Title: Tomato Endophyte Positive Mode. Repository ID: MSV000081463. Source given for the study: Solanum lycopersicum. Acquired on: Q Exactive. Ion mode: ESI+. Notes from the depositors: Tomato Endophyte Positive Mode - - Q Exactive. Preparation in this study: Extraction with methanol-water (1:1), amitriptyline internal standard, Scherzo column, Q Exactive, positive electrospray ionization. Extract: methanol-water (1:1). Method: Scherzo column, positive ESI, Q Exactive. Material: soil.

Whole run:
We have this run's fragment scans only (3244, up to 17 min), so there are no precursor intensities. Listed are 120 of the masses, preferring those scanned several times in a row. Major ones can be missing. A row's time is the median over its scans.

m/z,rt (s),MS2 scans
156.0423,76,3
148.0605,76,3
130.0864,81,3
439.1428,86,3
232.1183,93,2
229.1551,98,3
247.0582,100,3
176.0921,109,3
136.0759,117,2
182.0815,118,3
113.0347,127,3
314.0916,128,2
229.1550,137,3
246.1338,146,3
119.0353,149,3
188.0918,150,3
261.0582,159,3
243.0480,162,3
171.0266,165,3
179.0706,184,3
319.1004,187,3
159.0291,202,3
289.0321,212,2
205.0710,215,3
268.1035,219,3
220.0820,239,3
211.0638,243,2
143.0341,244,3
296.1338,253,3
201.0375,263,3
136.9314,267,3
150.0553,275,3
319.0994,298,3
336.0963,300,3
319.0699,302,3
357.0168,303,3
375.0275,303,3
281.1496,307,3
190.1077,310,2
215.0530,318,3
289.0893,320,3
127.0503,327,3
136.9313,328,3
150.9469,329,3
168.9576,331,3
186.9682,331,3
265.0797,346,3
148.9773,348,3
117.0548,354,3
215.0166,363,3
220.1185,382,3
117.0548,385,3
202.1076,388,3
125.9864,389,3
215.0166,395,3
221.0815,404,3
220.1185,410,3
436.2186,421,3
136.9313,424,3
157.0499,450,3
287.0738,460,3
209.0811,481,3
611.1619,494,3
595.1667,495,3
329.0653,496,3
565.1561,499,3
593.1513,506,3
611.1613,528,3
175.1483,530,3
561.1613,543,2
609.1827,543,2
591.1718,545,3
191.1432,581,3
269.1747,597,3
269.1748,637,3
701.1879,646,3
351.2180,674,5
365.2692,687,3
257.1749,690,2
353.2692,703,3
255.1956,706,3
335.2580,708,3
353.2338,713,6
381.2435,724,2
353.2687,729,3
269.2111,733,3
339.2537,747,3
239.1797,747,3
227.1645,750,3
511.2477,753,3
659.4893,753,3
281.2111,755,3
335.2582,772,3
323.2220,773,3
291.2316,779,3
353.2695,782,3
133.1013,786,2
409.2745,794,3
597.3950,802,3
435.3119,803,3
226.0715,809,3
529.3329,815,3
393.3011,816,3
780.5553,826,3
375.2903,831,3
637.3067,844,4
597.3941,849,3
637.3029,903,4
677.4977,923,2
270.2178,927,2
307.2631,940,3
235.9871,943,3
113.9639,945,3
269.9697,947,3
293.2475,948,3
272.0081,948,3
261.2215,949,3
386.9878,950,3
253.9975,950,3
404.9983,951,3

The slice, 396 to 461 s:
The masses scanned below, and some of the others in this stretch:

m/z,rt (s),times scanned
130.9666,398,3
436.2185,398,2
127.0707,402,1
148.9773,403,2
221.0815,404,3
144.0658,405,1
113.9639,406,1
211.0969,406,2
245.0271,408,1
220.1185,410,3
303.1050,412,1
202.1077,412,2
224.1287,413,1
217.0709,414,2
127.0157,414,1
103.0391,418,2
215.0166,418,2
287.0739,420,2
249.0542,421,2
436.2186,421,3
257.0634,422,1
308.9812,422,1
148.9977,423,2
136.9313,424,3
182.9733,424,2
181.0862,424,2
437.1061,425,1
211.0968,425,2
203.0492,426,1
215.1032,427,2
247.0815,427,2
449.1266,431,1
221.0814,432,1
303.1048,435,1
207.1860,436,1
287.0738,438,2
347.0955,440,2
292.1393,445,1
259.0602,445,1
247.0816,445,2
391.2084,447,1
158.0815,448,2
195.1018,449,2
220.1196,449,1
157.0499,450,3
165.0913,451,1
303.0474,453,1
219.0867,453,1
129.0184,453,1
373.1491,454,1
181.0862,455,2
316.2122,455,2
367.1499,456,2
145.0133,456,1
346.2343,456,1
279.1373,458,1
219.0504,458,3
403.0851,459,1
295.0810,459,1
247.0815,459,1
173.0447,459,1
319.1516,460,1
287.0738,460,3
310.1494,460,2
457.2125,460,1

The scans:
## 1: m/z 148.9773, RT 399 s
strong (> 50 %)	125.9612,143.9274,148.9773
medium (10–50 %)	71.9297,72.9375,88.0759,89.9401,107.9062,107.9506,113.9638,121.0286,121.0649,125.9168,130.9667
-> Likely inorganic or metal-containing ion. Confidence 0.80.

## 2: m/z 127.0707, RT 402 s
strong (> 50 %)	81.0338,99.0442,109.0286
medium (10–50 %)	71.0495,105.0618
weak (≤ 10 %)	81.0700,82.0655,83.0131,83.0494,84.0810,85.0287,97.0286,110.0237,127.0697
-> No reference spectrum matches. No formula scored well.

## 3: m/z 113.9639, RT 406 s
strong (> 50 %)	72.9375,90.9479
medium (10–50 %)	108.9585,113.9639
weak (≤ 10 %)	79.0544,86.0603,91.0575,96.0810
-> Likely iron adduct ion: FeC2H4NO+. Confidence 0.97.

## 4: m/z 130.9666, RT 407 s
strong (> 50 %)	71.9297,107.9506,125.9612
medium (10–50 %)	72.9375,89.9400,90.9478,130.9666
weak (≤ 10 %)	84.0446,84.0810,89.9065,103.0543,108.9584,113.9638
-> Likely inorganic or metal-containing ion. Confidence 0.80.

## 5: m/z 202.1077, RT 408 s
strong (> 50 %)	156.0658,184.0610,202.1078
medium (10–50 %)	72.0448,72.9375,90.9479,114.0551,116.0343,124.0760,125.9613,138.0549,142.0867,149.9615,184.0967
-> Likely formula C9H15NO4 ([M+H]+, ion C9H16NO4+). Confidence 0.83.
Peak assignments:
- 202.1078 = C9H16NO4+ precursor
- 184.0967 = C9H14NO3+ (H2O lost)
- 156.0658 = C7H10NO3+ (C2H6O lost)
- 142.0867 = C7H12NO2+ (C2H4O2 lost)
- 138.0549 = C7H8NO2+
- 124.0760 = C7H10NO+ (C2H6O3 lost)
- 116.0343 = C4H6NO3+ (C5H10O lost)
- 114.0551 = C5H8NO2+ (C4H8O2 lost)
- 72.0448 = C3H6NO+ (C6H10O3 lost)

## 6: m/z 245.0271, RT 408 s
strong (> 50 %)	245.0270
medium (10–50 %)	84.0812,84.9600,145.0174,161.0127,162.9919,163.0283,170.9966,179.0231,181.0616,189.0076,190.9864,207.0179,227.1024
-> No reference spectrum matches. No formula scored well.

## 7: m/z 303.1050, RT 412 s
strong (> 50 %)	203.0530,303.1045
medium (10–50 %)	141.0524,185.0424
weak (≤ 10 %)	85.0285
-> Likely formula C11H20O8 ([M+Na]+, ion C11H20NaO8+). Confidence 0.98. Class: Fatty Acyls.
Peak assignments:
- 303.1045 = C11H20NaO8+ precursor
- 203.0530 = C6H12NaO6+ (C5H8O2 lost)
- 185.0424 = C6H10NaO5+ (C5H10O3 lost)
- 141.0524 = C5H10NaO3+ (C6H10O5 lost)

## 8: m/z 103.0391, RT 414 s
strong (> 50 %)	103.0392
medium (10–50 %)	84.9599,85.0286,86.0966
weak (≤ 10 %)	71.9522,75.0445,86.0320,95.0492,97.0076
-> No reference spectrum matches. No formula scored well. Mass differences fit H2O to 85.0286, CO to 75.0445. Small ions: 85.0286 C4H5O2+, 75.0445 C3H7O2+.

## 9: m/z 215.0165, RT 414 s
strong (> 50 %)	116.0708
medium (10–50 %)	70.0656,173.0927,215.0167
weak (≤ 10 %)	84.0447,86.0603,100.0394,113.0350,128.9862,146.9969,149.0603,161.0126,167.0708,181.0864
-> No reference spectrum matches. No formula scored well.

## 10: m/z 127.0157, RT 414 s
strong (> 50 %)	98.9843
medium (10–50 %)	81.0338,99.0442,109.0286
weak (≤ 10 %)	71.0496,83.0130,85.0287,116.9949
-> Likely Ethyl dihydrogen phosphate, CCOP(=O)(O)O (C2H7O4P, [M+H]+). Confidence 0.79. Class: Organic phosphoric acids and derivatives.
Peak assignments:
- 98.9843 = H4O4P+ (C2H4 lost)
Chance of each structure for C2H7O4P [M+H]+:
- 0.79 Ethyl dihydrogen phosphate, CCOP(=O)(O)O
- 0.21 not listed

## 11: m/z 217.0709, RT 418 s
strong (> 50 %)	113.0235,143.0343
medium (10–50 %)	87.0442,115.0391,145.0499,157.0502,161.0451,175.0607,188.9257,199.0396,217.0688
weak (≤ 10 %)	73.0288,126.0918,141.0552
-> The ion is C9H13O6+. Confidence 0.95.
Peak assignments:
- 217.0688 = C9H13O6+ precursor
- 175.0607 = C7H11O5+ (C2H2O lost)
- 161.0451 = C6H9O5+ (C3H4O lost)
- 157.0502 = C7H9O4+ (C2H4O2 lost)
- 145.0499 = C6H9O4+ (C3H4O2 lost)
- 143.0343 = C6H7O4+ (C3H6O2 lost)
- 141.0552 = C7H9O3+ (C2H4O3 lost)
- 115.0391 = C5H7O3+ (C4H6O3 lost)
- 113.0235 = C5H5O3+ (C4H8O3 lost)
- 87.0442 = C4H7O2+ (C5H6O4 lost)
- 73.0288 = C3H5O2+ (C6H8O4 lost)

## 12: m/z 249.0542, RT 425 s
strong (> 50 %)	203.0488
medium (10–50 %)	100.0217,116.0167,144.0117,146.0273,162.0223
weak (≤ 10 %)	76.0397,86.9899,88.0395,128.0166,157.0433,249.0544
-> Likely formula C8H12N2O5S ([M+H]+, ion C8H13N2O5S+). Confidence 0.99.
Peak assignments:
- 249.0544 = C8H13N2O5S+ precursor
- 203.0488 = C7H11N2O3S+ (CH2O2 lost)
- 162.0223 = C5H8NO3S+ (C3H5NO2 lost)
- 157.0433 = C6H9N2OS+ (C2H4O4 lost)
- 146.0273 = C5H8NO2S+ (C3H5NO3 lost)
- 144.0117 = C5H6NO2S+ (C3H7NO3 lost)
- 116.0167 = C4H6NOS+ (C4H7NO4 lost)
- 100.0217 = C4H6NS+ (C4H7NO5 lost)
- 88.0395 = C3H6NO2+ (C5H7NO3S lost)
- 76.0397 = C2H6NO2+ (C6H7NO3S lost)
Chance of each structure for C8H12N2O5S [M+H]+:
- 0.17 CC1(C(=O)O)NC(C(=O)NCC(=O)O)CS1 (in silico)
- 0.03 O=C(O)CNC(=O)C1CSCC(C(=O)O)N1 (in silico)
- 0.80 not listed

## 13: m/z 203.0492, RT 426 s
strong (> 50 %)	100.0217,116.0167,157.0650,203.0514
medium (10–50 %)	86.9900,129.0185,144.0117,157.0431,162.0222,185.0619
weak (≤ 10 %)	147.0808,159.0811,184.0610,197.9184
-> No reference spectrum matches. No formula scored well. Mass differences fit CH2O2 to 157.0431.

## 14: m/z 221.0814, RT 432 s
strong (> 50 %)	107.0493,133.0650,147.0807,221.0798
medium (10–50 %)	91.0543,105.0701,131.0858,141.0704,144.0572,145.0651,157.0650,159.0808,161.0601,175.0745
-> The ion is C12H13O4+. Confidence 0.99.
Peak assignments:
- 221.0798 = C12H13O4+ precursor
- 161.0601 = C10H9O2+ (C2H4O2 lost)
- 159.0808 = C11H11O+ (CH2O3 lost)
- 157.0650 = C11H9O+ (CH2O2 + H2O lost)
- 147.0807 = C10H11O+ (C2H2O3 lost)
- 145.0651 = C10H9O+ (C2H4O3 lost)
- 144.0572 = C10H8O+•
- 141.0704 = C11H9+ (CH4O4 lost)
- 133.0650 = C9H9O+ (C3H4O3 lost)
- 131.0858 = C10H11+ (C2H2O4 lost)
- 107.0493 = C7H7O+ (C5H6O3 lost)
- 105.0701 = C8H9+ (C4H4O4 lost)
- 91.0543 = C7H7+ (C5H6O4 lost)

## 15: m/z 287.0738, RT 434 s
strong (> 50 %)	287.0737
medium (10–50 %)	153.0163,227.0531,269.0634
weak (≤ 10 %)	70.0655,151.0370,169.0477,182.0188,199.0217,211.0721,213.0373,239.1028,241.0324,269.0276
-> Likely formula C10H16O8 ([M+Na]+, ion C10H16NaO8+). Confidence 0.96.
Peak assignments:
- 287.0737 = C10H16NaO8+ precursor
- 269.0634 = C10H14NaO7+ (H2O lost)
- 241.0324 = C8H10NaO7+ (C2H6O lost)
- 227.0531 = C8H12NaO6+ (C2H4O2 lost)
- 213.0373 = C7H10NaO6+ (C3H6O2 lost)
- 199.0217 = C6H8NaO6+ (C4H8O2 lost)
- 169.0477 = C6H10NaO4+ (C4H6O4 lost)
- 153.0163 = C5H6NaO4+ (C5H10O4 lost)
- 151.0370 = C6H8NaO3+ (C4H8O5 lost)

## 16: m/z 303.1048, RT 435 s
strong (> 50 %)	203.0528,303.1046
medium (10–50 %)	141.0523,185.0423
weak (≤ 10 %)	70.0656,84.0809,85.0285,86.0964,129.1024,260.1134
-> Likely formula C11H20O8 ([M+Na]+, ion C11H20NaO8+). Confidence 0.97.
Peak assignments:
- 303.1046 = C11H20NaO8+ precursor
- 203.0528 = C6H12NaO6+ (C5H8O2 lost)
- 185.0423 = C6H10NaO5+ (C5H10O3 lost)
- 141.0523 = C5H10NaO3+ (C6H10O5 lost)

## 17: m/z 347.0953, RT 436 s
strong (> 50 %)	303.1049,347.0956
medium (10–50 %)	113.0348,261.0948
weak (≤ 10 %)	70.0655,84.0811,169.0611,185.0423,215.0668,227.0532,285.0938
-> Likely formula C12H20O10 ([M+Na]+, ion C12H20NaO10+). Confidence 0.98.
Peak assignments:
- 347.0956 = C12H20NaO10+ precursor
- 303.1049 = C11H20NaO8+ (CO2 lost)
- 261.0948 = C9H18NaO7+ (C3H2O3 lost)

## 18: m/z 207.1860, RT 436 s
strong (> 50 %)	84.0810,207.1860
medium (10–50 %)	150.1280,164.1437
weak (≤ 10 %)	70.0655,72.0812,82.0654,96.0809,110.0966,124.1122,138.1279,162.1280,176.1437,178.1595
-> Likely formula C13H22N2 ([M+H]+, ion C13H23N2+). Confidence 0.86.
Peak assignments:
- 207.1860 = C13H23N2+ precursor
- 164.1437 = C11H18N+ (C2H5N lost)
- 150.1280 = C10H16N+ (C3H7N lost)
- 138.1279 = C9H16N+ (C4H7N lost)
- 96.0809 = C6H10N+ (C7H13N lost)
- 84.0810 = C5H10N+ (C8H13N lost)
- 70.0655 = C4H8N+ (C9H15N lost)

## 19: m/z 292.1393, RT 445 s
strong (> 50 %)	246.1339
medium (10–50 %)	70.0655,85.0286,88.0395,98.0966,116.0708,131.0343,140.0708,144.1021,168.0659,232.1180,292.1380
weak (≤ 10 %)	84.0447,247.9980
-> Likely formula C12H21NO7 ([M+H]+, ion C12H22NO7+). Confidence 0.84.
Peak assignments:
- 292.1380 = C12H22NO7+ precursor
- 246.1339 = C11H20NO5+ (CH2O2 lost)
- 232.1180 = C10H18NO5+ (C2H4O2 lost)
- 144.1021 = C7H14NO2+ (C5H8O5 lost)
- 140.0708 = C7H10NO2+ (C5H12O5 lost)
- 131.0343 = C5H7O4+ (C7H15NO3 lost)
- 116.0708 = C5H10NO2+ (C7H12O5 lost)
- 98.0966 = C6H12N+ (C6H10O7 lost)
- 88.0395 = C3H6NO2+
- 85.0286 = C4H5O2+
- 84.0447 = C4H6NO+
- 70.0655 = C4H8N+

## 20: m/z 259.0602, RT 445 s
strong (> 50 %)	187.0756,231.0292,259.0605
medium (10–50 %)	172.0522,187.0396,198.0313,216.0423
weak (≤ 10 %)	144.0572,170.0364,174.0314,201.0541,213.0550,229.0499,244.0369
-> The ion is C14H11O5+. Confidence 0.99.
Peak assignments:
- 259.0605 = C14H11O5+ precursor
- 244.0369 = C13H8O5+•
- 231.0292 = C12H7O5+ (C2H4 lost)
- 229.0499 = C13H9O4+ (CH2O lost)
- 216.0423 = C12H8O4+•
- 213.0550 = C13H9O3+ (CH2O2 lost)
- 201.0541 = C12H9O3+ (C2H2O2 lost)
- 187.0756 = C12H11O2+ (C2O3 lost)
- 187.0396 = C11H7O3+ (C3H4O2 lost)
- 172.0522 = C11H8O2+•

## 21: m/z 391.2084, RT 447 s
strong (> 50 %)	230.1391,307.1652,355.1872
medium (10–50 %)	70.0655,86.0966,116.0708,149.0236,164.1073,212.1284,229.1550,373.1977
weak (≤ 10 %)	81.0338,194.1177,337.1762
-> Likely formula C17H30N2O8 ([M+H]+, ion C17H31N2O8+). Confidence 0.98. Class: Carboxylic acids and derivatives.
Peak assignments:
- 373.1977 = C17H29N2O7+ (H2O lost)
- 355.1872 = C17H27N2O6+ (2 H2O lost)
- 337.1762 = C17H25N2O5+ (3 H2O lost)
- 307.1652 = C16H23N2O4+
- 230.1391 = C11H20NO4+ (C6H11NO4 lost)
- 229.1550 = C11H21N2O3+ (C6H10O5 lost)
- 212.1284 = C11H18NO3+ (C6H13NO5 lost)
- 194.1177 = C11H16NO2+ (C6H15NO6 lost)
- 164.1073 = C10H14NO+
- 149.0236 = C8H5O3+
- 116.0708 = C5H10NO2+
- 86.0966 = C5H12N+
- 81.0338 = C5H5O+
- 70.0655 = C4H8N+
Chance of each structure for C17H30N2O8 [M+H]+:
- 0.15 CC(C)CC(NCC(=O)C(O)C(O)C(O)CO)C(=O)N1CCCC1C(=O)O (in silico)
- 0.85 not listed

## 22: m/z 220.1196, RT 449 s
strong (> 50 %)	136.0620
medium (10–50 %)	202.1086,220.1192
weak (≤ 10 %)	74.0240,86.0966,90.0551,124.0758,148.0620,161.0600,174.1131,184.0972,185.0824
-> [M+H]+ of C10H13N5O: Zeatin, CC(=CCNc1nc[nH]c2ncnc1-2)CO. Confidence 0.93. Class: Imidazopyrimidines.
Peak assignments:
- 220.1192 = C10H14N5O+ precursor
- 202.1086 = C10H12N5+ (H2O lost)
- 185.0824 = C10H9N4+ (H2O + NH3 lost)
- 136.0620 = C5H6N5+ protonated adenine
Chance of each structure for C10H13N5O [M+H]+:
- 0.93 Zeatin, CC(=CCNc1nc[nH]c2ncnc1-2)CO
- 0.07 not listed

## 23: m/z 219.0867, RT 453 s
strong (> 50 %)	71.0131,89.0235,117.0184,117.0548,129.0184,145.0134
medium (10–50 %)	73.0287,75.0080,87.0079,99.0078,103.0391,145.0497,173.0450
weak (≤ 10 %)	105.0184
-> Likely formula C9H14O6 ([M+H]+, ion C9H15O6+). Confidence 0.81.
Peak assignments:
- 173.0450 = C7H9O5+ (C2H6O lost)
- 145.0497 = C6H9O4+ (C3H6O2 lost)
- 145.0134 = C5H5O5+ (C4H10O lost)
- 129.0184 = C5H5O4+ (C4H10O2 lost)
- 117.0548 = C5H9O3+ (C4H6O3 lost)
- 117.0184 = C4H5O4+ (C5H10O2 lost)
- 105.0184 = C3H5O4+ (C6H10O2 lost)
- 103.0391 = C4H7O3+ (C5H8O3 lost)
- 99.0078 = C4H3O3+ (C5H12O3 lost)
- 89.0235 = C3H5O3+ (C6H10O3 lost)
- 87.0079 = C3H3O3+ (C6H12O3 lost)
- 75.0080 = C2H3O3+ (C7H12O3 lost)
- 73.0287 = C3H5O2+ (C6H10O4 lost)
- 71.0131 = C3H3O2+ (C6H12O4 lost)

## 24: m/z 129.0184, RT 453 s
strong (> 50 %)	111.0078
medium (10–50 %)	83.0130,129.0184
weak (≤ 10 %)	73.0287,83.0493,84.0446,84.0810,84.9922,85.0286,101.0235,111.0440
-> The ion is C5H5O4+. Confidence 1.00.
Peak assignments:
- 129.0184 = C5H5O4+ precursor
- 111.0078 = C5H3O3+ (H2O lost)
- 101.0235 = C4H5O3+ (CO lost)
- 85.0286 = C4H5O2+ (CO2 lost)
- 83.0130 = C4H3O2+ (CH2O2 lost)
- 73.0287 = C3H5O2+ (C2O2 lost)

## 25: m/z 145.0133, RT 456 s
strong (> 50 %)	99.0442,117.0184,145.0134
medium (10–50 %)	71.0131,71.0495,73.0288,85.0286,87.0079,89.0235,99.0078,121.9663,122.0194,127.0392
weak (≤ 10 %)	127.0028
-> Likely formula C5H4O5 ([M+H]+, ion C5H5O5+). Confidence 0.83.
Peak assignments:
- 145.0134 = C5H5O5+ precursor
- 127.0028 = C5H3O4+ (H2O lost)
- 117.0184 = C4H5O4+ (CO lost)
- 99.0078 = C4H3O3+ (CH2O2 lost)
- 89.0235 = C3H5O3+ (C2O2 lost)
- 87.0079 = C3H3O3+ (C2H2O2 lost)
- 73.0288 = C3H5O2+ (C2O3 lost)
- 71.0131 = C3H3O2+ (C2H2O3 lost)

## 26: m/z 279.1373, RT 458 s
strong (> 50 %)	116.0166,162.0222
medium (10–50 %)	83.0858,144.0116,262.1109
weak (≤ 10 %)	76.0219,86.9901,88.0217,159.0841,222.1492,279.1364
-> The ion is C11H23N2O4S+. Confidence 0.99. Class: Carboxylic acids and derivatives.
Peak assignments:
- 279.1364 = C11H23N2O4S+ precursor
- 262.1109 = C11H20NO4S+ (NH3 lost)
- 162.0222 = C5H8NO3S+ (C6H15NO lost)
- 159.0841 = C8H15OS+ (C3H8N2O3 lost)
- 144.0116 = C5H6NO2S+
- 116.0166 = C4H6NOS+ (C7H17NO3 lost)
- 86.9901 = C3H3OS+ (C8H20N2O3 lost)
- 83.0858 = C6H11+ (C5H12N2O4S lost)

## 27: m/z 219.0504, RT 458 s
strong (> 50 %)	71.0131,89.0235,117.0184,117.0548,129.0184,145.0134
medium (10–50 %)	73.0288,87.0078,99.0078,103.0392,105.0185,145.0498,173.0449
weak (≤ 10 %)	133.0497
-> The ion is C8H11O7+. Confidence 0.93.
Peak assignments:
- 173.0449 = C7H9O5+ (CH2O2 lost)
- 145.0498 = C6H9O4+ (C2H2O3 lost)
- 145.0134 = C5H5O5+ (C3H6O2 lost)
- 133.0497 = C5H9O4+ (C3H2O3 lost)
- 129.0184 = C5H5O4+ (C3H6O3 lost)
- 117.0548 = C5H9O3+ (C3H2O4 lost)
- 117.0184 = C4H5O4+ (C4H6O3 lost)
- 105.0185 = C3H5O4+ (C5H6O3 lost)
- 103.0392 = C4H7O3+ (C4H4O4 lost)
- 99.0078 = C4H3O3+ (C4H8O4 lost)
- 89.0235 = C3H5O3+ (C5H6O4 lost)
- 87.0078 = C3H3O3+ (C5H8O4 lost)
- 73.0288 = C3H5O2+ (C5H6O5 lost)
- 71.0131 = C3H3O2+ (C5H8O5 lost)

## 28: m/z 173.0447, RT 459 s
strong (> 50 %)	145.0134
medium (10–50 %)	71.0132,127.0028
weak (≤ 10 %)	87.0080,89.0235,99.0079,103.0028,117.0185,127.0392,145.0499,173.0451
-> The ion is C7H9O5+. Confidence 0.99.
Peak assignments:
- 173.0451 = C7H9O5+ precursor
- 145.0134 = C5H5O5+ (C2H4 lost)
- 127.0028 = C5H3O4+ (C2H6O lost)
- 117.0185 = C4H5O4+ (C3H4O lost)
- 99.0079 = C4H3O3+ (C3H6O2 lost)
- 71.0132 = C3H3O2+ (C4H6O3 lost)

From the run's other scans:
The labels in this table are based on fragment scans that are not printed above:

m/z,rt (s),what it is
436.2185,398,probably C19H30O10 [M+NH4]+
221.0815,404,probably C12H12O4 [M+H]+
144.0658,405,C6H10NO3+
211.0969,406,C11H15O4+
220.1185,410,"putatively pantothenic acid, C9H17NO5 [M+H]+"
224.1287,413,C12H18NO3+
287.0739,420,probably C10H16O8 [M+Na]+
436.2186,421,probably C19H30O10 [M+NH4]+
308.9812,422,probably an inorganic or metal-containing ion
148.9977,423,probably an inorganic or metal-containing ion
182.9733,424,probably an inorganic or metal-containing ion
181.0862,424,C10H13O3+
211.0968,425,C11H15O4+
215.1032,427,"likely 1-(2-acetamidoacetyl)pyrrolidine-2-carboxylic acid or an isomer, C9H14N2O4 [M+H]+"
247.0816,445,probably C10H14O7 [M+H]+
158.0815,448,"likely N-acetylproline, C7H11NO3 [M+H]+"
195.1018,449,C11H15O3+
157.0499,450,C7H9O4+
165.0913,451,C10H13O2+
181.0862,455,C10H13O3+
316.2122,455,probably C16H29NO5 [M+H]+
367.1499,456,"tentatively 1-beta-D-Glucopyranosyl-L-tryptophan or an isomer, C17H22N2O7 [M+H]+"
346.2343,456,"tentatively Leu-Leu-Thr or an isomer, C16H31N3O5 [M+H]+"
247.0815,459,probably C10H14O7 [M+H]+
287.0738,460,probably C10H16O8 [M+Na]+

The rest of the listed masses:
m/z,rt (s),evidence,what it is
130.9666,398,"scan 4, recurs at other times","probably an inorganic or metal-containing ion (perhaps background, or a peak's tail)"
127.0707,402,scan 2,not assigned
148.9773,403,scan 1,probably an inorganic or metal-containing ion
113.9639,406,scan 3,probably an iron adduct ion
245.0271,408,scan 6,not assigned
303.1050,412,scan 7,probably C11H20O8 [M+Na]+
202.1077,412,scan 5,probably C9H15NO4 [M+H]+
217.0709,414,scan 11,C9H13O6+
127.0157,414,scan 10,"likely Ethyl dihydrogen phosphate, C2H7O4P [M+H]+"
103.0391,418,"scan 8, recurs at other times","not assigned (perhaps background, or a peak's tail)"
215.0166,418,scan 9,not assigned
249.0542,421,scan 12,probably C8H12N2O5S [M+H]+
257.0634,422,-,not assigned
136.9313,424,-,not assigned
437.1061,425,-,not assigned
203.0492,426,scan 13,not assigned
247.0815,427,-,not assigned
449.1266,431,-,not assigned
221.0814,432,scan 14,C12H13O4+
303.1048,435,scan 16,probably C11H20O8 [M+Na]+
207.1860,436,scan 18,probably C13H22N2 [M+H]+
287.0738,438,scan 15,probably C10H16O8 [M+Na]+
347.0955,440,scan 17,probably C12H20O10 [M+Na]+
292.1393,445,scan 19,probably C12H21NO7 [M+H]+
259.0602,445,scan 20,C14H11O5+
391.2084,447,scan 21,probably C17H30N2O8 [M+H]+
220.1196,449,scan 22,"Zeatin, C10H13N5O [M+H]+"
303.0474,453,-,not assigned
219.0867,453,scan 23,probably C9H14O6 [M+H]+
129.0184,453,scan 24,C5H5O4+
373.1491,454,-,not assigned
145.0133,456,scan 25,probably C5H4O5 [M+H]+
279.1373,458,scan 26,C11H23N2O4S+
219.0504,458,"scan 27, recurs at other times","C8H11O7+ (perhaps background, or a peak's tail)"
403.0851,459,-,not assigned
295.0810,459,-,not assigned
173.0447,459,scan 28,C7H9O5+
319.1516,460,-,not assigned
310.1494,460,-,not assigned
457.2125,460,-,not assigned